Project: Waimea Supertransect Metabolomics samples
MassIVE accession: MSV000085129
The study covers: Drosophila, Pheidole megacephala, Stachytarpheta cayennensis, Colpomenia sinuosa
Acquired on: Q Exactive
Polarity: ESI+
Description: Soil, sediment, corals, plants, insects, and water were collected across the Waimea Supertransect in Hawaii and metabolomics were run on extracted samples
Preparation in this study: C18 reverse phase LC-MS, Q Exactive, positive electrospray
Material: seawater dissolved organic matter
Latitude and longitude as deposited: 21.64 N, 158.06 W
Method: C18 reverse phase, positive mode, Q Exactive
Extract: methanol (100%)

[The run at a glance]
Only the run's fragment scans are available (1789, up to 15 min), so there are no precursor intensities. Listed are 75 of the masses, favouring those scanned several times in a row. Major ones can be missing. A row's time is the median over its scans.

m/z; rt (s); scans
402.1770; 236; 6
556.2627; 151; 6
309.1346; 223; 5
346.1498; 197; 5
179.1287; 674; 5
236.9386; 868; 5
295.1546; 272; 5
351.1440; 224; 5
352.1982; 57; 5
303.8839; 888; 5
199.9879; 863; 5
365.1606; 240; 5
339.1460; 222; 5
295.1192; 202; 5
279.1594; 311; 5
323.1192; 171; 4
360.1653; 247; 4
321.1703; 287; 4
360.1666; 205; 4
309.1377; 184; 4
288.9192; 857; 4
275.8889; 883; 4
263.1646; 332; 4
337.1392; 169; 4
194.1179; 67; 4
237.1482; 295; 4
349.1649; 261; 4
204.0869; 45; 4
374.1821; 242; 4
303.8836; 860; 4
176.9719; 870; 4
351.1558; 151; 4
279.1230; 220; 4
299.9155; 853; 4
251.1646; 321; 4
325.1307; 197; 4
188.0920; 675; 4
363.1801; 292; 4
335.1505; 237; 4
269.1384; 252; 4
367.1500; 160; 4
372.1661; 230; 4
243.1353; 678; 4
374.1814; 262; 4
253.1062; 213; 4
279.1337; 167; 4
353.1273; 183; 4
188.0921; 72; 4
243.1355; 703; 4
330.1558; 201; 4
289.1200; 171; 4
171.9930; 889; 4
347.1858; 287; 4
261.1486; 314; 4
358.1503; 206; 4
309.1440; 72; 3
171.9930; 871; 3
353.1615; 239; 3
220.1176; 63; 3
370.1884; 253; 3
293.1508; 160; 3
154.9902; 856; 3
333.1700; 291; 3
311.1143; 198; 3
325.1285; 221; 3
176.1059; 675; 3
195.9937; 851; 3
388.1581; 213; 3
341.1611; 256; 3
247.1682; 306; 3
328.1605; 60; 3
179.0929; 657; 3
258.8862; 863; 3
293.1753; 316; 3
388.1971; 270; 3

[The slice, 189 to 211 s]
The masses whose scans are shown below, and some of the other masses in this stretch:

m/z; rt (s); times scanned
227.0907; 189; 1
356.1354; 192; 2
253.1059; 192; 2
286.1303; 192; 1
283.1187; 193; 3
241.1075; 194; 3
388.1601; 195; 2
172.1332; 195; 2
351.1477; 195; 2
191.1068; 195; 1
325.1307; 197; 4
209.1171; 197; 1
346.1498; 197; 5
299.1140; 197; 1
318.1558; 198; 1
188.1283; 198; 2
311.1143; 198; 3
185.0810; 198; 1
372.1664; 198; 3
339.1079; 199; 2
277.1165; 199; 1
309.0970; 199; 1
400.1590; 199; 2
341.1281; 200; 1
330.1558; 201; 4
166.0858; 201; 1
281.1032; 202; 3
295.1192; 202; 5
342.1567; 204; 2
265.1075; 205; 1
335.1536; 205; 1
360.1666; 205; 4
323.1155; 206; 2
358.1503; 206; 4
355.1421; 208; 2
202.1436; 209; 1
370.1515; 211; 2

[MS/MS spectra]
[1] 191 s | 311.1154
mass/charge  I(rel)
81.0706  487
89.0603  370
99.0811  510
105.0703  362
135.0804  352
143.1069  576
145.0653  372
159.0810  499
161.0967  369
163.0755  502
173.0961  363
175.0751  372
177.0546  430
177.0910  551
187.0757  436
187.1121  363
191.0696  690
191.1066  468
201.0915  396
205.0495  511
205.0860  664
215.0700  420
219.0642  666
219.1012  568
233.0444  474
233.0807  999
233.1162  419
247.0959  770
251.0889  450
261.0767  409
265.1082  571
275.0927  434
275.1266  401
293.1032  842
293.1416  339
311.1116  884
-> Likely formula C15H18O7 ([M+H]+, ion C15H19O7+).
Peak formulas, by exact mass: 81.0706: C6H9+ | 89.0603: C4H9O2+ | 99.0811: C6H11O+ | 105.0703: C8H9+ | 135.0804: C9H11O+ (C6H8O6 lost) | 143.1069: C8H15O2+ (C7H4O5 lost) | 145.0653: C10H9O+ (C5H10O6 lost) | 159.0810: C11H11O+ (C4H8O6 lost) | 161.0967: C11H13O+ (C4H6O6 lost) | 163.0755: C10H11O2+ (C5H8O5 lost) | 173.0961: C12H13O+ (C3H6O6 lost) | 175.0751: C11H11O2+ (C4H8O5 lost) | 177.0546: C10H9O3+ (C5H10O4 lost) | 177.0910: C11H13O2+ (C4H6O5 lost) | 187.0757: C12H11O2+ (C3H8O5 lost) | 187.1121: C13H15O+ (C2H4O6 lost) | 191.1066: C12H15O2+ (C3H4O5 lost) | 201.0915: C13H13O2+ (C2H6O5 lost) | 205.0495: C11H9O4+ (C4H10O3 lost) | 205.0860: C12H13O3+ (C3H6O4 lost) | 215.0700: C13H11O3+ | 219.1012: C13H15O3+ (C2H4O4 lost) | 233.0444: C12H9O5+ | 233.0807: C13H13O4+ (C2H6O3 lost) | 261.0767: C14H13O5+ | 265.1082: C14H17O5+ (CH2O2 lost) | 275.0927: C15H15O5+ (2 H2O lost) | 293.1032: C15H17O6+ (H2O lost) | 311.1116: precursor

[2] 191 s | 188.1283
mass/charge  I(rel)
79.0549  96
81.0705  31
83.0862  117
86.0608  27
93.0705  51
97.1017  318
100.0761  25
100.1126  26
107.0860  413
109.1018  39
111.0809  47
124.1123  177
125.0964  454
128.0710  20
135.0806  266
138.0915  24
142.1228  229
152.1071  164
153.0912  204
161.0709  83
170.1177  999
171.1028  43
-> [M+H]+ of C9H17NO3; best candidate, uncertain: 9-amino-9-oxononanoic acid, NC(=O)CCCCCCCC(=O)O. Likely class: Fatty Acyls.
Peak formulas, by exact mass: 79.0549: C6H7+ | 83.0862: C6H11+ (C3H7NO3 lost) | 93.0705: C7H9+ | 97.1017: C7H13+ (C2H5NO3 lost) | 107.0860: C8H11+ | 111.0809: C7H11O+ (C2H7NO2 lost) | 124.1123: C8H14N+ (CH2O2 + H2O lost) | 125.0964: C8H13O+ (CH5NO2 lost) | 135.0806: C9H11O+ (2 H2O + NH3 lost) | 142.1228: C8H16NO+ (CH2O2 lost) | 152.1071: C9H14NO+ (2 H2O lost) | 153.0912: C9H13O2+ (H2O + NH3 lost) | 170.1177: C9H16NO2+ (H2O lost) | 171.1028: C9H15O3+ (NH3 lost)
Possible structures for C9H17NO3 [M+H]+ (probability): 9-amino-9-oxononanoic acid, NC(=O)CCCCCCCC(=O)O 0.53 | 8-amino-7-oxononanoic acid, CC(N)C(=O)CCCCCC(=O)O 0.07 | 8-amino-2-methyl-8-oxooctanoic acid, CC(CCCCCC(N)=O)C(=O)O 0.05 | other 0.35

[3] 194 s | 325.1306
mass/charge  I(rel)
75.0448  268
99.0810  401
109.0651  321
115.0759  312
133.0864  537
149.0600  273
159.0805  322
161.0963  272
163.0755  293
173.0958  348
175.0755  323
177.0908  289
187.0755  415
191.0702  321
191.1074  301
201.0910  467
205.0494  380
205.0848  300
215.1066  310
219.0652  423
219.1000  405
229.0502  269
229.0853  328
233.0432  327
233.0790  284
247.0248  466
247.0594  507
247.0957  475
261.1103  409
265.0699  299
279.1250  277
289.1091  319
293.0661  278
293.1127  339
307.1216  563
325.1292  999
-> Ion formula probably C16H21O7+.
Peak formulas, by exact mass: 75.0448: C3H7O2+ | 99.0810: C6H11O+ | 109.0651: C7H9O+ | 115.0759: C6H11O2+ | 133.0864: C6H13O3+ (C10H8O4 lost) | 149.0600: C9H9O2+ (C7H12O5 lost) | 159.0805: C11H11O+ (C5H10O6 lost) | 161.0963: C11H13O+ (C5H8O6 lost) | 163.0755: C10H11O2+ (C6H10O5 lost) | 173.0958: C12H13O+ (C4H8O6 lost) | 175.0755: C11H11O2+ (C5H10O5 lost) | 177.0908: C11H13O2+ (C5H8O5 lost) | 187.0755: C12H11O2+ (C4H10O5 lost) | 191.0702: C11H11O3+ (C5H10O4 lost) | 191.1074: C12H15O2+ (C4H6O5 lost) | 201.0910: C13H13O2+ (C3H8O5 lost) | 205.0494: C11H9O4+ (C5H12O3 lost) | 215.1066: C14H15O2+ (C2H6O5 lost) | 219.0652: C12H11O4+ (C4H10O3 lost) | 229.0502: C13H9O4+ | 279.1250: C15H19O5+ (CH2O2 lost) | 289.1091: C16H17O5+ (2 H2O lost) | 325.1292: precursor

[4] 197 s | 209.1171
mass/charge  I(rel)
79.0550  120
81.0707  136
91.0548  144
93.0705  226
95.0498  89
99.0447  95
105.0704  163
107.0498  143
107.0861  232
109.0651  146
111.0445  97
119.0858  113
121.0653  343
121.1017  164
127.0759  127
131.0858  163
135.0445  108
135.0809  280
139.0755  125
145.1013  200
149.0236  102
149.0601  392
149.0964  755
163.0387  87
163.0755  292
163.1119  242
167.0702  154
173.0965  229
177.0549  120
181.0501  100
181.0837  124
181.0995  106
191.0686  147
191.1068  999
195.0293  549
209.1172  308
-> The ion is C12H17O3+.
Peak formulas, by exact mass: 79.0550: C6H7+ (C6H10O3 lost) | 81.0707: C6H9+ (C6H8O3 lost) | 91.0548: C7H7+ (C5H10O3 lost) | 93.0705: C7H9+ (C5H8O3 lost) | 95.0498: C6H7O+ (C6H10O2 lost) | 99.0447: C5H7O2+ (C7H10O lost) | 105.0704: C8H9+ (C4H8O3 lost) | 107.0498: C7H7O+ (C5H10O2 lost) | 107.0861: C8H11+ (C4H6O3 lost) | 109.0651: C7H9O+ (C5H8O2 lost) | 111.0445: C6H7O2+ (C6H10O lost) | 119.0858: C9H11+ (C3H6O3 lost) | 121.0653: C8H9O+ (C4H8O2 lost) | 121.1017: C9H13+ (C3H4O3 lost) | 127.0759: C7H11O2+ (C5H6O lost) | 131.0858: C10H11+ (C2H6O3 lost) | 135.0445: C8H7O2+ (C4H10O lost) | 135.0809: C9H11O+ (C3H6O2 lost) | 139.0755: C8H11O2+ (C4H6O lost) | 145.1013: C11H13+ (CH2O2 + H2O lost) | 149.0601: C9H9O2+ (C3H8O lost) | 149.0964: C10H13O+ (C2H4O2 lost) | 163.0755: C10H11O2+ (C2H6O lost) | 163.1119: C11H15O+ (CH2O2 lost) | 167.0702: C9H11O3+ (C3H6 lost) | 173.0965: C12H13O+ (2 H2O lost) | 191.1068: C12H15O2+ (H2O lost) | 209.1172: precursor

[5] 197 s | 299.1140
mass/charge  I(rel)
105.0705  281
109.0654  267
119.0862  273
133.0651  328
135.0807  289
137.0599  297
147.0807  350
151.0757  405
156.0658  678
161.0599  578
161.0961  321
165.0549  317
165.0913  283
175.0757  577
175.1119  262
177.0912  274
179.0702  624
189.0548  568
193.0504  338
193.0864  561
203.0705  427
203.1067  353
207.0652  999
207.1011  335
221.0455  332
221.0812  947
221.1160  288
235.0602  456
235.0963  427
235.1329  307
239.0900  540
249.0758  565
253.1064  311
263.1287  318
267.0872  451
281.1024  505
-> Likely formula C14H18O7 ([M+H]+, ion C14H19O7+). A better scan would help confirm this.
Peak formulas, by exact mass: 105.0705: C8H9+ (C6H10O7 lost) | 109.0654: C7H9O+ (C7H10O6 lost) | 119.0862: C9H11+ (C5H8O7 lost) | 133.0651: C9H9O+ (C5H10O6 lost) | 135.0807: C9H11O+ (C5H8O6 lost) | 137.0599: C8H9O2+ (C6H10O5 lost) | 147.0807: C10H11O+ (C4H8O6 lost) | 151.0757: C9H11O2+ (C5H8O5 lost) | 161.0599: C10H9O2+ (C4H10O5 lost) | 161.0961: C11H13O+ (C3H6O6 lost) | 165.0549: C9H9O3+ (C5H10O4 lost) | 165.0913: C10H13O2+ (C4H6O5 lost) | 175.0757: C11H11O2+ (C3H8O5 lost) | 175.1119: C12H15O+ (C2H4O6 lost) | 177.0912: C11H13O2+ (C3H6O5 lost) | 179.0702: C10H11O3+ (C4H8O4 lost) | 189.0548: C11H9O3+ | 193.0504: C10H9O4+ (C4H10O3 lost) | 193.0864: C11H13O3+ (C3H6O4 lost) | 203.0705: C12H11O3+ | 203.1067: C13H15O2+ (CH4O5 lost) | 207.0652: C11H11O4+ (C3H8O3 lost) | 207.1011: C12H15O3+ (C2H4O4 lost) | 221.0455: C11H9O5+ | 221.0812: C12H13O4+ (C2H6O3 lost) | 235.0602: C12H11O5+ | 235.0963: C13H15O4+ (CH2O2 + H2O lost) | 249.0758: C13H13O5+ | 253.1064: C13H17O5+ (CH2O2 lost) | 267.0872: C13H15O6+ (CH4O lost) | 281.1024: C14H17O6+ (H2O lost)

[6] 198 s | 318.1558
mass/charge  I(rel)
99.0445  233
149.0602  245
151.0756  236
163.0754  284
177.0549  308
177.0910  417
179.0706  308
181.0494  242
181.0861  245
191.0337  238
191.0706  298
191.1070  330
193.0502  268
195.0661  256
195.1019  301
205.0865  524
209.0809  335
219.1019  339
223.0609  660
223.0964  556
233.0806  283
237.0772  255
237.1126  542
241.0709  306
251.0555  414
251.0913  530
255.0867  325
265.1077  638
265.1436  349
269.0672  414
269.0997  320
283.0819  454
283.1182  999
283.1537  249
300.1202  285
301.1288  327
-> Likely formula C14H20O7 ([M+NH4]+, ion C14H24NO7+).
Peak formulas, by exact mass: 99.0445: C5H7O2+ | 149.0602: C9H9O2+ | 151.0756: C9H11O2+ (C5H13NO5 lost) | 163.0754: C10H11O2+ | 177.0910: C11H13O2+ | 181.0861: C10H13O3+ (C4H11NO4 lost) | 191.0706: C11H11O3+ | 191.1070: C12H15O2+ | 195.1019: C11H15O3+ (C3H9NO4 lost) | 205.0865: C12H13O3+ | 209.0809: C11H13O4+ | 219.1019: C13H15O3+ | 223.0609: C11H11O5+ | 223.0964: C12H15O4+ | 233.0806: C13H13O4+ | 237.0772: C12H13O5+ | 237.1126: C13H17O4+ | 241.0709: C11H13O6+ | 251.0913: C13H15O5+ | 255.0867: C12H15O6+ | 265.1077: C14H17O5+ (2 H2O + NH3 lost) | 283.1182: C14H19O6+ (H2O + NH3 lost) | 300.1202: C14H20O7+• | 301.1288: C14H21O7+ (NH3 lost)

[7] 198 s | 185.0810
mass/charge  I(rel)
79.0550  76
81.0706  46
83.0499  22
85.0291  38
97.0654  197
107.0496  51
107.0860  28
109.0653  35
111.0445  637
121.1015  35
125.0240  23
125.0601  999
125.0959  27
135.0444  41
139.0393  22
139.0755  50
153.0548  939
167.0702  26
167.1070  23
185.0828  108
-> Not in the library, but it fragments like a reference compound (COCC(=O)c1c(O)cc(O)cc1O) offset by -13.9793 = +H2 -O. So [M+H]+ of C9H12O4. The scaffold is a hypothesis.
Peak formulas, by exact mass: 79.0550: C6H7+ (C3H6O4 lost) | 83.0499: C5H7O+ (C4H6O3 lost) | 97.0654: C6H9O+ (C3H4O3 lost) | 107.0496: C7H7O+ (C2H6O3 lost) | 109.0653: C7H9O+ (C2H4O3 lost) | 111.0445: C6H7O2+ (C3H6O2 lost) | 125.0601: C7H9O2+ (C2H4O2 lost) | 135.0444: C8H7O2+ | 139.0393: C7H7O3+ (C2H6O lost) | 139.0755: C8H11O2+ (CH2O2 lost) | 153.0548: C8H9O3+ (CH4O lost) | 167.0702: C9H11O3+ (H2O lost) | 185.0828: precursor

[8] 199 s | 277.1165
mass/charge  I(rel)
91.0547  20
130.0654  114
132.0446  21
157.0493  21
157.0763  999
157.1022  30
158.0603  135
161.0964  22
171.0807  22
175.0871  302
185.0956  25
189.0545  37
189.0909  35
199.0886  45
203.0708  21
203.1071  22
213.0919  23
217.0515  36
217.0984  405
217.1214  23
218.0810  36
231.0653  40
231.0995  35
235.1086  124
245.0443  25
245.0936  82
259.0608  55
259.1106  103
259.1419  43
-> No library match. Candidate ion formulas, none certain: C14H17N2O4+ 0.16. By mass alone: 157.0763 C10H9N2+, 130.0654 C9H8N+.

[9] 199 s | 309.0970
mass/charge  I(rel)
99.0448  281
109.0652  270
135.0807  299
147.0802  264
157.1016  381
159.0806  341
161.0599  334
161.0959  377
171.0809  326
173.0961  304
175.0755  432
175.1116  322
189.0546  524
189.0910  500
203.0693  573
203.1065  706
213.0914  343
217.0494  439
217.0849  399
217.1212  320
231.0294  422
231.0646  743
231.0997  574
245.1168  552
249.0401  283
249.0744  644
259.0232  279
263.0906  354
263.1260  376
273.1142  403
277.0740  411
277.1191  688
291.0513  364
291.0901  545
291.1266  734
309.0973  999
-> Ion formula probably C15H17O7+. A better scan would help confirm this.
Peak formulas, by exact mass: 99.0448: C5H7O2+ | 109.0652: C7H9O+ | 135.0807: C9H11O+ (C6H6O6 lost) | 147.0802: C10H11O+ (C5H6O6 lost) | 157.1016: C12H13+ (C3H4O7 lost) | 159.0806: C11H11O+ (C4H6O6 lost) | 161.0599: C10H9O2+ (C5H8O5 lost) | 161.0959: C11H13O+ (C4H4O6 lost) | 171.0809: C12H11O+ (C3H6O6 lost) | 173.0961: C12H13O+ (C3H4O6 lost) | 175.0755: C11H11O2+ (C4H6O5 lost) | 175.1116: C12H15O+ (C3H2O6 lost) | 189.0546: C11H9O3+ (C4H8O4 lost) | 189.0910: C12H13O2+ (C3H4O5 lost) | 203.1065: C13H15O2+ (C2H2O5 lost) | 213.0914: C14H13O2+ (CH4O5 lost) | 217.0494: C12H9O4+ (C3H8O3 lost) | 231.0294: C12H7O5+ | 249.0401: C12H9O6+ (C3H8O lost) | 277.0740: C14H13O6+ (CH4O lost) | 309.0973: precursor
Possible structures for C15H16O7 [M+H]+ (probability): Allamandin, CC=C1C(=O)OC23C=CC4C(C(=O)OC)C(O)OC(OC12)C43 0.10 | other 0.90

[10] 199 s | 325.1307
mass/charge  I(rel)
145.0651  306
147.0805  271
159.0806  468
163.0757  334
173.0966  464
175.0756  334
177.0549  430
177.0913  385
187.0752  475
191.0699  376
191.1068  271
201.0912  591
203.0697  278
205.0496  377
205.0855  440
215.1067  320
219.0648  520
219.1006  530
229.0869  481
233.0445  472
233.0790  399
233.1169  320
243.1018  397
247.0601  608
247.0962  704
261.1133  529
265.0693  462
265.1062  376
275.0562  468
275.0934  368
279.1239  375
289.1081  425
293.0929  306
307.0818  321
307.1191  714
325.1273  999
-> Ion formula probably C16H21O7+. A better scan would help confirm this.
Peak formulas, by exact mass: 145.0651: C10H9O+ (C6H12O6 lost) | 147.0805: C10H11O+ (C6H10O6 lost) | 159.0806: C11H11O+ (C5H10O6 lost) | 163.0757: C10H11O2+ (C6H10O5 lost) | 173.0966: C12H13O+ (C4H8O6 lost) | 175.0756: C11H11O2+ (C5H10O5 lost) | 177.0549: C10H9O3+ (C6H12O4 lost) | 177.0913: C11H13O2+ (C5H8O5 lost) | 187.0752: C12H11O2+ (C4H10O5 lost) | 191.0699: C11H11O3+ (C5H10O4 lost) | 191.1068: C12H15O2+ (C4H6O5 lost) | 201.0912: C13H13O2+ (C3H8O5 lost) | 205.0496: C11H9O4+ (C5H12O3 lost) | 205.0855: C12H13O3+ (C4H8O4 lost) | 215.1067: C14H15O2+ (C2H6O5 lost) | 219.0648: C12H11O4+ (C4H10O3 lost) | 229.0869: C14H13O3+ | 233.1169: C14H17O3+ (C2H4O4 lost) | 243.1018: C15H15O3+ | 247.0601: C13H11O5+ | 247.0962: C14H15O4+ (C2H6O3 lost) | 261.1133: C15H17O4+ (CH2O2 + H2O lost) | 275.0934: C15H15O5+ | 279.1239: C15H19O5+ (CH2O2 lost) | 289.1081: C16H17O5+ (2 H2O lost) | 307.1191: C16H19O6+ (H2O lost) | 325.1273: precursor

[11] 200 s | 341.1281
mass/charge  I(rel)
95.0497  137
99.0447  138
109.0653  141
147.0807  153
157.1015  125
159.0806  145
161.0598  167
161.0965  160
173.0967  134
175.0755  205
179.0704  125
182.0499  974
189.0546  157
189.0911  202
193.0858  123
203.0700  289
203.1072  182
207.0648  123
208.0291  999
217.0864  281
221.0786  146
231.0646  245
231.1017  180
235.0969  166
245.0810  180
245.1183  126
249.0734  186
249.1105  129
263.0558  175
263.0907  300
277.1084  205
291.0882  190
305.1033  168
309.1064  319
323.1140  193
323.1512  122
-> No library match. Formula: undetermined. By mass alone: 157.1015 C12H13+.

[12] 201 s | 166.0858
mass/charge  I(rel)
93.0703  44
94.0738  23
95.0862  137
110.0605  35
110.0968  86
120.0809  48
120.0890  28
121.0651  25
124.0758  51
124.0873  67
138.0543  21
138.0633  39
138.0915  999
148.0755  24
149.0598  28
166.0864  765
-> The ion is C9H12NO2+.
Peak formulas, by exact mass: 93.0703: C7H9+ (C2H3NO2 lost) | 95.0862: C7H11+ (C2HNO2 lost) | 110.0968: C7H12N+ (C2O2 lost) | 120.0809: C8H10N+ (CH2O2 lost) | 124.0758: C7H10NO+ (C2H2O lost) | 138.0915: C8H12NO+ (CO lost) | 166.0864: precursor

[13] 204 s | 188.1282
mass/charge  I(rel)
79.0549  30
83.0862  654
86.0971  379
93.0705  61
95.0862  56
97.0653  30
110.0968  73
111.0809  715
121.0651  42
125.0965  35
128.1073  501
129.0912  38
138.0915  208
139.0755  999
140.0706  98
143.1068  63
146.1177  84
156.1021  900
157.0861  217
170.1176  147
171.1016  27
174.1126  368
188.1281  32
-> Likely formula C9H17NO3 ([M+H]+, ion C9H18NO3+). Likely class: Fatty Acyls.
Peak formulas, by exact mass: 83.0862: C6H11+ (C3H7NO3 lost) | 86.0971: C5H12N+ (C4H6O3 lost) | 93.0705: C7H9+ | 95.0862: C7H11+ (C2H7NO3 lost) | 110.0968: C7H12N+ (C2H6O3 lost) | 111.0809: C7H11O+ (C2H7NO2 lost) | 121.0651: C8H9O+ | 128.1073: C7H14NO+ (C2H4O2 lost) | 138.0915: C8H12NO+ | 139.0755: C8H11O2+ | 140.0706: C7H10NO2+ | 143.1068: C8H15O2+ (CH3NO lost) | 146.1177: C7H16NO2+ (C2H2O lost) | 156.1021: C8H14NO2+ (CH4O lost) | 157.0861: C8H13O3+ (CH5N lost) | 170.1176: C9H16NO2+ (H2O lost) | 174.1126: C8H16NO3+ (CH2 lost) | 188.1281: precursor
Possible structures for C9H17NO3 [M+H]+ (probability): methyl 8-amino-8-oxooctanoate, COC(=O)CCCCCCC(N)=O 0.35 | 9-amino-9-oxononanoic acid, NC(=O)CCCCCCCC(=O)O 0.04 | other 0.61

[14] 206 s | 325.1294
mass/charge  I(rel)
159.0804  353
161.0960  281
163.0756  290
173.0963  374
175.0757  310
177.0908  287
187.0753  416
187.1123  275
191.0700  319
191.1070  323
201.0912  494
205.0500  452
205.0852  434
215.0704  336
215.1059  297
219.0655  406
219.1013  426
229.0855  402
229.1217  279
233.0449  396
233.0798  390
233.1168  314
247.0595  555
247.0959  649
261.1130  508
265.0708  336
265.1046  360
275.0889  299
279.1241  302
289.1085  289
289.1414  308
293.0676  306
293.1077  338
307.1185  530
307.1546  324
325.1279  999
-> Likely formula C16H20O7 ([M+H]+, ion C16H21O7+).
Peak formulas, by exact mass: 159.0804: C11H11O+ (C5H10O6 lost) | 161.0960: C11H13O+ (C5H8O6 lost) | 163.0756: C10H11O2+ (C6H10O5 lost) | 173.0963: C12H13O+ (C4H8O6 lost) | 175.0757: C11H11O2+ (C5H10O5 lost) | 177.0908: C11H13O2+ (C5H8O5 lost) | 187.0753: C12H11O2+ (C4H10O5 lost) | 187.1123: C13H15O+ (C3H6O6 lost) | 191.0700: C11H11O3+ (C5H10O4 lost) | 191.1070: C12H15O2+ (C4H6O5 lost) | 201.0912: C13H13O2+ (C3H8O5 lost) | 205.0500: C11H9O4+ (C5H12O3 lost) | 215.0704: C13H11O3+ | 219.0655: C12H11O4+ (C4H10O3 lost) | 219.1013: C13H15O3+ (C3H6O4 lost) | 229.0855: C14H13O3+ | 233.1168: C14H17O3+ (C2H4O4 lost) | 247.0595: C13H11O5+ | 247.0959: C14H15O4+ (C2H6O3 lost) | 261.1130: C15H17O4+ (CH2O2 + H2O lost) | 265.0708: C13H13O6+ (C3H8O lost) | 279.1241: C15H19O5+ (CH2O2 lost) | 289.1085: C16H17O5+ (2 H2O lost) | 307.1185: C16H19O6+ (H2O lost) | 325.1279: precursor

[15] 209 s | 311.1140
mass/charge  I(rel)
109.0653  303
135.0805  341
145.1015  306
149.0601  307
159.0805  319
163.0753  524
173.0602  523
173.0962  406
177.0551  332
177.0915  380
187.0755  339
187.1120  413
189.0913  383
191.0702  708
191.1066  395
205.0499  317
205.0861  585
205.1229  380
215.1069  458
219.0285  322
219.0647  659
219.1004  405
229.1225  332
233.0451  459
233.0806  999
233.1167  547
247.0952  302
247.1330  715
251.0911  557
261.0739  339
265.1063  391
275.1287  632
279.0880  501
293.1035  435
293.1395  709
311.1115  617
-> Ion formula probably C15H19O7+. Another ion of the same compound would help confirm this.
Peak formulas, by exact mass: 109.0653: C7H9O+ | 135.0805: C9H11O+ (C6H8O6 lost) | 145.1015: C11H13+ (C4H6O7 lost) | 149.0601: C9H9O2+ (C6H10O5 lost) | 159.0805: C11H11O+ (C4H8O6 lost) | 163.0753: C10H11O2+ (C5H8O5 lost) | 173.0602: C11H9O2+ (C4H10O5 lost) | 173.0962: C12H13O+ (C3H6O6 lost) | 177.0551: C10H9O3+ (C5H10O4 lost) | 177.0915: C11H13O2+ (C4H6O5 lost) | 187.0755: C12H11O2+ (C3H8O5 lost) | 187.1120: C13H15O+ (C2H4O6 lost) | 189.0913: C12H13O2+ (C3H6O5 lost) | 191.0702: C11H11O3+ (C4H8O4 lost) | 191.1066: C12H15O2+ (C3H4O5 lost) | 205.0499: C11H9O4+ (C4H10O3 lost) | 205.0861: C12H13O3+ (C3H6O4 lost) | 205.1229: C13H17O2+ (C2H2O5 lost) | 215.1069: C14H15O2+ (CH4O5 lost) | 219.0647: C12H11O4+ (C3H8O3 lost) | 233.0451: C12H9O5+ | 233.0806: C13H13O4+ (C2H6O3 lost) | 233.1167: C14H17O3+ (CH2O4 lost) | 251.0911: C13H15O5+ (C2H4O2 lost) | 279.0880: C14H15O6+ (CH4O lost) | 293.1035: C15H17O6+ (H2O lost) | 311.1115: precursor

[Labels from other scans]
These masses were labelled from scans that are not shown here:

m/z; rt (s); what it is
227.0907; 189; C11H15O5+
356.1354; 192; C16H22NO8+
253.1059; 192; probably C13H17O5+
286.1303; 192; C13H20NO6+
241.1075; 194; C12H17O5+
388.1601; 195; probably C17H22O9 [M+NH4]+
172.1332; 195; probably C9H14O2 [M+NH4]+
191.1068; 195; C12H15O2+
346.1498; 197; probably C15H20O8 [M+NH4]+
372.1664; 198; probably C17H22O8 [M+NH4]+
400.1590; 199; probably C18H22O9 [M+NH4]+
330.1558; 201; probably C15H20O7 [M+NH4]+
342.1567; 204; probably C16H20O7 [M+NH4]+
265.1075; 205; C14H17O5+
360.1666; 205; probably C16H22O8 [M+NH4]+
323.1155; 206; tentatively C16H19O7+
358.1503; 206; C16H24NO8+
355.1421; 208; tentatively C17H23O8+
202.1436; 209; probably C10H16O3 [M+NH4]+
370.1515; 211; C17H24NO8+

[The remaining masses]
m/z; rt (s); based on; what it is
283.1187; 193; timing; probably [M+H-H2O]+ of the molecule that gives 318.1558 (C14H20O7)
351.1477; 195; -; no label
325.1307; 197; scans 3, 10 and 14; probably C16H20O7 [M+H]+
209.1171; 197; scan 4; C12H17O3+
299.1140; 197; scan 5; probably C14H18O7 [M+H]+
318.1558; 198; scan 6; probably C14H20O7 [M+NH4]+
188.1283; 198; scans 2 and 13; tentatively 9-amino-9-oxononanoic acid, C9H17NO3 [M+H]+
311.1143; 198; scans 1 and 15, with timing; probably [M+H-H2O]+ of the molecule that gives 346.1498 (C15H20O8)
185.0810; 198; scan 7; probably C9H12O4 [M+H]+
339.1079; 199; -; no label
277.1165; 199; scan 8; no label
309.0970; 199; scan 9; tentatively C15H17O7+
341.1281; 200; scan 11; no label
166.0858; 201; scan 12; C9H12NO2+
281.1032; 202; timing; probably [M+H-H2O]+ of the molecule that gives 299.1140 (C14H18O7)
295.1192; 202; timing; probably [M+H-H2O]+ of the molecule that gives 330.1558 (C15H20O7)
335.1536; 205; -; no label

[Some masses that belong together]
- At 197 s, 2 masses probably come from one molecule, C15H20O8: 346.1498 [M+NH4]+ and 311.1143 [M+H-H2O]+.
- At 197 s, 2 masses probably come from one molecule, C14H18O7: 299.1140 [M+H]+ and 281.1032 [M+H-H2O]+.
- At 198 s, 2 masses probably come from one molecule, C14H20O7: 318.1558 [M+NH4]+ and 283.1187 [M+H-H2O]+.
- At 201 s, 2 masses probably come from one molecule, C15H20O7: 330.1558 [M+NH4]+ and 295.1192 [M+H-H2O]+.